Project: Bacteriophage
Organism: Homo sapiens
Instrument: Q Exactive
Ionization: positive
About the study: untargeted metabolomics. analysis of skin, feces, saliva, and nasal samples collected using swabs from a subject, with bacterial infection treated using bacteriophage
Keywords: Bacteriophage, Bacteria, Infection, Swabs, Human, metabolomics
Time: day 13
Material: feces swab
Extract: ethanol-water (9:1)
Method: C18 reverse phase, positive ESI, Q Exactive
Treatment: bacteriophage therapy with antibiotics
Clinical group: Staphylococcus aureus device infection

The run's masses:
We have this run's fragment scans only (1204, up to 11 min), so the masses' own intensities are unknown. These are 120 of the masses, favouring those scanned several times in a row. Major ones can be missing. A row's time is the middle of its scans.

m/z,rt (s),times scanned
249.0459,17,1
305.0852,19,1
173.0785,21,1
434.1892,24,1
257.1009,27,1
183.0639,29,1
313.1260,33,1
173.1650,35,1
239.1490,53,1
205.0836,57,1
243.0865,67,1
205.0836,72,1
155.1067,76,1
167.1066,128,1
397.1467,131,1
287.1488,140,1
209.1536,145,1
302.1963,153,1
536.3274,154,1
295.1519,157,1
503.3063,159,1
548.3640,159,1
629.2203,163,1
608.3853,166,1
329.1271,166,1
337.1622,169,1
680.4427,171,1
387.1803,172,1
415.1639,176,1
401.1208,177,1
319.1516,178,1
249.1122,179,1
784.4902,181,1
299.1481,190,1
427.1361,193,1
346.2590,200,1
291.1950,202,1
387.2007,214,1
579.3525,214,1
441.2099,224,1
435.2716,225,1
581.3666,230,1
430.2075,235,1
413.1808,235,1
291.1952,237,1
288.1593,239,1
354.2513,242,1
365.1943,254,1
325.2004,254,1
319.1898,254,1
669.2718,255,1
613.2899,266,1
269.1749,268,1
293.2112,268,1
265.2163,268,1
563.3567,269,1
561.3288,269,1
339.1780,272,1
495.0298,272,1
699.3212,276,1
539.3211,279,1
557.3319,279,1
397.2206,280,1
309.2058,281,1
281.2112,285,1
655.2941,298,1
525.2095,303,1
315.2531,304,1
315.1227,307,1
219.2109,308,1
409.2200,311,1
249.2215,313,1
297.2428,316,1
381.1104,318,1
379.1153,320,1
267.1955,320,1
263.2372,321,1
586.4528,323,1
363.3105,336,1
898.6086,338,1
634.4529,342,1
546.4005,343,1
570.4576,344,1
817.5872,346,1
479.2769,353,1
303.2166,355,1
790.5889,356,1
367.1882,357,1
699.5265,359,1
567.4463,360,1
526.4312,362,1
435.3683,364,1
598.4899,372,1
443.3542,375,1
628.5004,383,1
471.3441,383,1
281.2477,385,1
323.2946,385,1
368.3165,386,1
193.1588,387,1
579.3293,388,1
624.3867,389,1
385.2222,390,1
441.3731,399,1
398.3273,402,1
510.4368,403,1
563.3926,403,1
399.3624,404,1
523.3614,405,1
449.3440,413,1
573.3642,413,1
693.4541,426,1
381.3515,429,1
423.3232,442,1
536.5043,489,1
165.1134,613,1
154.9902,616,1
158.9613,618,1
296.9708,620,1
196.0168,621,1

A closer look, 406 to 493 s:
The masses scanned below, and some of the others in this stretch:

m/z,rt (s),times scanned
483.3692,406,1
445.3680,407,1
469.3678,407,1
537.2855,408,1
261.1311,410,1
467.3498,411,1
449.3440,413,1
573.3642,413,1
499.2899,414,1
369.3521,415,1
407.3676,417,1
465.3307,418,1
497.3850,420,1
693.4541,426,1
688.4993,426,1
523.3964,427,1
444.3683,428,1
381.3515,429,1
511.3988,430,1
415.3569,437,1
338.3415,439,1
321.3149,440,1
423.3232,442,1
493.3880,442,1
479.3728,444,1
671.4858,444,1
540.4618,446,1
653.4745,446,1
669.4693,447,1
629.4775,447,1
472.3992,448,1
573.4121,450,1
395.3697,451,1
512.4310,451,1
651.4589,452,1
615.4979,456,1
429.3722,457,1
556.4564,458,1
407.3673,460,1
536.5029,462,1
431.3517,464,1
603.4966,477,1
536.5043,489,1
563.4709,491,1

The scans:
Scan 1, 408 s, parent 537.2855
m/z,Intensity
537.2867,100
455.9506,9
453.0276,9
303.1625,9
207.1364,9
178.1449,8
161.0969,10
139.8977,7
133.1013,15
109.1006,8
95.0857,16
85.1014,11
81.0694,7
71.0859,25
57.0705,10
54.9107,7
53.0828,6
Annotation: Low-mass fragments fit 133.1013 C10H13+, 95.0857 C7H11+, 85.1014 C6H13+, 81.0694 C6H9+, 71.0859 C5H11+. No confident formula. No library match.

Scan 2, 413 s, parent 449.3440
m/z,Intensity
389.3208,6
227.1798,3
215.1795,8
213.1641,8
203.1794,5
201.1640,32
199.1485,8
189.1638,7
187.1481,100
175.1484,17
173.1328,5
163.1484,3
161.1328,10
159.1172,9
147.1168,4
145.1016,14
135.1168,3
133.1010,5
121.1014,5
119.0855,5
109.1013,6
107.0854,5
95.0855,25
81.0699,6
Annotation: Low-mass fragments fit 161.1328 C12H17+, 159.1172 C12H15+, 145.1016 C11H13+, 95.0855 C7H11+, 81.0699 C6H9+. No confident formula. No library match.

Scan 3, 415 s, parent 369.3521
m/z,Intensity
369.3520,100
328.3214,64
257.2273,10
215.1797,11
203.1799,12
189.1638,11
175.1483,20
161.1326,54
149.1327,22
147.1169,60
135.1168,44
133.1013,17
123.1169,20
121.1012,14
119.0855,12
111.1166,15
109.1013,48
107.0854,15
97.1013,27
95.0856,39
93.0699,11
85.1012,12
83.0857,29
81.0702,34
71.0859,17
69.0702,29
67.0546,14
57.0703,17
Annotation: Peaks explained: 161.1326 C12H17+, 147.1169 C11H15+, 135.1168 C10H15+, 109.1013 C8H13+. Ion formula C27H45+; adduct and structure open. Estimated probability 1.00. Class: Steroids and steroid derivatives.
Chance of each structure: Cholestan-3-One, CC(C)CCCC(C)C1CCC2C3CCC4CC(=O)CCC4(C)C3CCC12C as [M+H-H2O]+ 0.18; 5-beta-cholestan-3-beta,6-beta-diol, CC(C)CCCC(C)C1CCC2C3CC(O)C4CC(O)CCC4(C)C3CCC12C as [M+H-2H2O]+ 0.07; 5beta-cholestane-3alpha,7alpha-diol, CC(C)CCCC(C)C1CCC2C3C(O)CC4CC(O)CCC4(C)C3CCC12C as [M+H-2H2O]+ 0.06; 5alpha-Hydroxycholesterol, CC(C)CCCC(C)C1CCC2C3CCC4(O)CC(O)CCC4(C)C3CCC12C as [M+H-2H2O]+ 0.06; CC(C)CCCC(C)C1CCC2C3CCC4CC(O)CC(O)C4(C)C3CCC12C as [M+H-2H2O]+ 0.05; not listed 0.58

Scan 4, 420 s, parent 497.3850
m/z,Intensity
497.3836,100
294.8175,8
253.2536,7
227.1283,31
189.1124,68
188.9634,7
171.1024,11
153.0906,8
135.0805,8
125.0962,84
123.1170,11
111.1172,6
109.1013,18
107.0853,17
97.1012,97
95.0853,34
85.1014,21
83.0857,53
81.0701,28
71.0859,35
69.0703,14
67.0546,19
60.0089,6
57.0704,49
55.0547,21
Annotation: Tentative composition C29H53O6+. This ion alone may not settle the call. Estimated probability 0.68.

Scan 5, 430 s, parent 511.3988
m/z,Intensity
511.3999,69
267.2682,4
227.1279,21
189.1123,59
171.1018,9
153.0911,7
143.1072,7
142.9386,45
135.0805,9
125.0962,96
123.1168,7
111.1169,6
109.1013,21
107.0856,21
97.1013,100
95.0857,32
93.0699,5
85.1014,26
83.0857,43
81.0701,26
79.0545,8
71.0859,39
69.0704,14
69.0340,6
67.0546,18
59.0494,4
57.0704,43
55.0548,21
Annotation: Tentative composition C30H55O6+. Estimated probability 0.81. Class: Glycerolipids.

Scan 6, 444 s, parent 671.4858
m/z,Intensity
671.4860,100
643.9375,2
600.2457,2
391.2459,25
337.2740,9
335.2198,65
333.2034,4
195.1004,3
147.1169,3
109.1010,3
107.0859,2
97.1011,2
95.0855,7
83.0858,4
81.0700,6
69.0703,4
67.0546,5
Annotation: Tentative composition C39H68NaO7+. The call may need more than this one scan. Estimated probability 0.57.

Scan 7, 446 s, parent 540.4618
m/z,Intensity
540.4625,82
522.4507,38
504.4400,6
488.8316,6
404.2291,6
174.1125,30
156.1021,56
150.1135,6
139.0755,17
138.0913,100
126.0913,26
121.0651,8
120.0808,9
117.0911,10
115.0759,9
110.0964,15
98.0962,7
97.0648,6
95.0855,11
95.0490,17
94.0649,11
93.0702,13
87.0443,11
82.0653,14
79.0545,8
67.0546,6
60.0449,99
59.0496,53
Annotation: Neutral losses: H2O to 522.4507. Tentative composition C32H62NO5+. The call may need more than this one scan. Estimated probability 0.66.
Chance of each structure for C32H61NO5 [M+H]+: CC(C)CCCCCCCCCCCC(=O)OC(CCCCCCCCCC(C)C)CC(=O)NCC(=O)O 0.21; 2-(8-pentadecanoyloxypentadecanoylamino)acetic acid, CCCCCCCCCCCCCCC(=O)OC(CCCCCCC)CCCCCCC(=O)NCC(=O)O 0.07; not listed 0.72

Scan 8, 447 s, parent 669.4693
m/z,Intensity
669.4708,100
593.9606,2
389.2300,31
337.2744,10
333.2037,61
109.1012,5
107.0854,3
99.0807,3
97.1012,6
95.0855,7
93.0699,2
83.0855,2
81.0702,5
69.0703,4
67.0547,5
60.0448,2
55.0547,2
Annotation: Tentative composition C39H66NaO7+. The call may need more than this one scan. Estimated probability 0.58.

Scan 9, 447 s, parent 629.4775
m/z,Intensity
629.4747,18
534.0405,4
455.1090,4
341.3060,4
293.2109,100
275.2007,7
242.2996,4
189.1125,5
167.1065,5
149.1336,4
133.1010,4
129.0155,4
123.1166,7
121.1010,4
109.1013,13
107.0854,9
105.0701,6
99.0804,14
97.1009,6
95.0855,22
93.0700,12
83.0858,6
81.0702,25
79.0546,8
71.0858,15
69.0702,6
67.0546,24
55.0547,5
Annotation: Tentative composition C39H65O6+. This ion alone may not settle the call. Estimated probability 0.71.

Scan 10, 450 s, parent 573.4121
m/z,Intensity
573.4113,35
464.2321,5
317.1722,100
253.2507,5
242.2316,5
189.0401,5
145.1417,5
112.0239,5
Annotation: Peaks explained: 317.1722 C17H26NaO4+, 189.0401 C7H9O6+. Tentative composition C33H58NaO6+. Estimated probability 0.55.

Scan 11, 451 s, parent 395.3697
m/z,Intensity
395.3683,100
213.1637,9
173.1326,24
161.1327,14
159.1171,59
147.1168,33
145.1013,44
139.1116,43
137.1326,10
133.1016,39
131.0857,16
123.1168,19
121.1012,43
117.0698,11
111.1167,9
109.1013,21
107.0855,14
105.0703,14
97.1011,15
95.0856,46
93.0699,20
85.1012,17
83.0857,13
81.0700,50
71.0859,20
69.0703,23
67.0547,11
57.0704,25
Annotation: Low-mass fragments fit 159.1171 C12H15+, 145.1013 C11H13+, 121.1012 C9H13+, 95.0856 C7H11+, 81.0700 C6H9+. No confident formula. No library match.

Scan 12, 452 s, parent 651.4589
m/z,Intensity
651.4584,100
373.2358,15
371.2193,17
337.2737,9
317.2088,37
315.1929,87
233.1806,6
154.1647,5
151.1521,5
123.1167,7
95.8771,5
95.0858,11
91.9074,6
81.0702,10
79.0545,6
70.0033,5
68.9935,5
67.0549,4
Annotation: Low-mass fragments fit 123.1167 C9H15+, 95.0858 C7H11+, 81.0702 C6H9+, 79.0545 C6H7+. Tentative formulas, best first: C39H64NaO6+ 0.11. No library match.

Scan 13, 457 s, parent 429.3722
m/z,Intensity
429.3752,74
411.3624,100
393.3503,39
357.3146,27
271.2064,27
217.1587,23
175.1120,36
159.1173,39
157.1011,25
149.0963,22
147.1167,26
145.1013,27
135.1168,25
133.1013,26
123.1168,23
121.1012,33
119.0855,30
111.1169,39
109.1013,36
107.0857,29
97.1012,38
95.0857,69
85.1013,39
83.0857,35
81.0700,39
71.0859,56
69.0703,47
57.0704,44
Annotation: Neutral losses: H2O to 411.3624, 2 H2O to 393.3503. Fragment formulas: 411.3624 C29H47O+, 95.0857 C7H11+. [M+H]+ of C29H48O2; a weak lead is CCC(CCC(C)C1CCC2C3C(=O)C=C4CC(O)CCC4(C)C3CCC12C)C(C)C or something close to it. Estimated probability 0.51. Class: Steroids and steroid derivatives.
Chance of each structure for C29H48O2 [M+H]+: CCC(CCC(C)C1CCC2C3C(=O)C=C4CC(O)CCC4(C)C3CCC12C)C(C)C 0.28; Stigmastane-3,6-dione, CCC(CCC(C)C1CCC2C3CC(=O)C4CC(=O)CCC4(C)C3CCC12C)C(C)C 0.08; CCC(CCC(C)C1CCC2C3C(C=O)=C4CC(O)CCC4(C)C3CCC12C)C(C)C 0.04; CCC(CCC(C)C1CCC2C3C(=O)C(=O)C4CCCCC4(C)C3CCC12C)C(C)C 0.03; not listed 0.57

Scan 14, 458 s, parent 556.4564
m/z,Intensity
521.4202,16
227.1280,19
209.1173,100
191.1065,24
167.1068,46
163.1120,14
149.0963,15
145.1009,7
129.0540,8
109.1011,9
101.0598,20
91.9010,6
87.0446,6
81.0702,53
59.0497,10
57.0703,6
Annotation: Neutral losses: H2O + NH3 to 521.4202. Ion C32H62NO6+, likely [M+NH4]+ of C32H58O6; structure open. Estimated probability 0.79.

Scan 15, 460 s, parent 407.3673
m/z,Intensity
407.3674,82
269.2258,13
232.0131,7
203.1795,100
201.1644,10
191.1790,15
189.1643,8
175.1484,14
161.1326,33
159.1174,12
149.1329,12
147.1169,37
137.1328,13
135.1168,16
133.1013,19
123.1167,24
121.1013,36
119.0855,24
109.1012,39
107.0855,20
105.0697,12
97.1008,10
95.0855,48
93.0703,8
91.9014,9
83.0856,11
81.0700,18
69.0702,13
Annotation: Tentative composition C30H47+. The call may need more than this one scan. Estimated probability 0.64.

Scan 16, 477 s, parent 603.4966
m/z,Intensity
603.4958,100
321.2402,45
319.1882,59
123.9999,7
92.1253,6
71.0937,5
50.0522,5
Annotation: Tentative composition C36H68NaO5+. A better scan would help confirm this. Estimated probability 0.80.

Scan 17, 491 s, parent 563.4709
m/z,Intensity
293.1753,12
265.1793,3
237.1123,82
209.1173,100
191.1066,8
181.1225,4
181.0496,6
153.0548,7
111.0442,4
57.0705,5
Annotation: Low-mass fragments fit 153.0548 C8H9O3+. Tentative formulas, best first: C32H67O5S+ 0.08. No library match.

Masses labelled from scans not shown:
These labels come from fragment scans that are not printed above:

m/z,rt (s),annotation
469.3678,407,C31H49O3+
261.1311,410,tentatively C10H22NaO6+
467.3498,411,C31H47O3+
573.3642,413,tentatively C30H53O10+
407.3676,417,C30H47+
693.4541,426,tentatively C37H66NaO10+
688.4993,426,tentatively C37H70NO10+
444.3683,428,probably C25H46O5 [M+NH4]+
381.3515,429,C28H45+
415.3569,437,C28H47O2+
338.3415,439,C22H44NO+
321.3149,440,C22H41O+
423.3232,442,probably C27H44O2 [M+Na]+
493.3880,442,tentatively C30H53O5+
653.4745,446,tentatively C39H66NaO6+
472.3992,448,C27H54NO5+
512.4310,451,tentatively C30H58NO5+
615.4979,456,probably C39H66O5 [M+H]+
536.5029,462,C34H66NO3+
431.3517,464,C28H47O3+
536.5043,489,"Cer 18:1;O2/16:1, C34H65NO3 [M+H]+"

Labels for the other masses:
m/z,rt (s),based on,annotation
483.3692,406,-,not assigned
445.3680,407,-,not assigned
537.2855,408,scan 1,not assigned
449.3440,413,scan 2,not assigned
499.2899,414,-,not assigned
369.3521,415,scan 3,C27H45+
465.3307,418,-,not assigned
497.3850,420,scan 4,tentatively C29H53O6+
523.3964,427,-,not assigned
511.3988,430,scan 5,tentatively C30H55O6+
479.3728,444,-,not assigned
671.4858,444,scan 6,tentatively C39H68NaO7+
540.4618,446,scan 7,tentatively C32H62NO5+
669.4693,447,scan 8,tentatively C39H66NaO7+
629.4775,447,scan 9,tentatively C39H65O6+
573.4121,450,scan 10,tentatively C33H58NaO6+
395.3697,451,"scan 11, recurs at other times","not assigned (perhaps background, or a peak's tail)"
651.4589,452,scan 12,not assigned
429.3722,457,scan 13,"tentatively CCC(CCC(C)C1CCC2C3C(=O)C=C4CC(O)CCC4(C)C3CCC12C)C(C)C or an isomer, C29H48O2 [M+H]+"
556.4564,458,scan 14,probably C32H58O6 [M+NH4]+
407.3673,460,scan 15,tentatively C30H47+
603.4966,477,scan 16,tentatively C36H68NaO5+
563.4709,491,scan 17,not assigned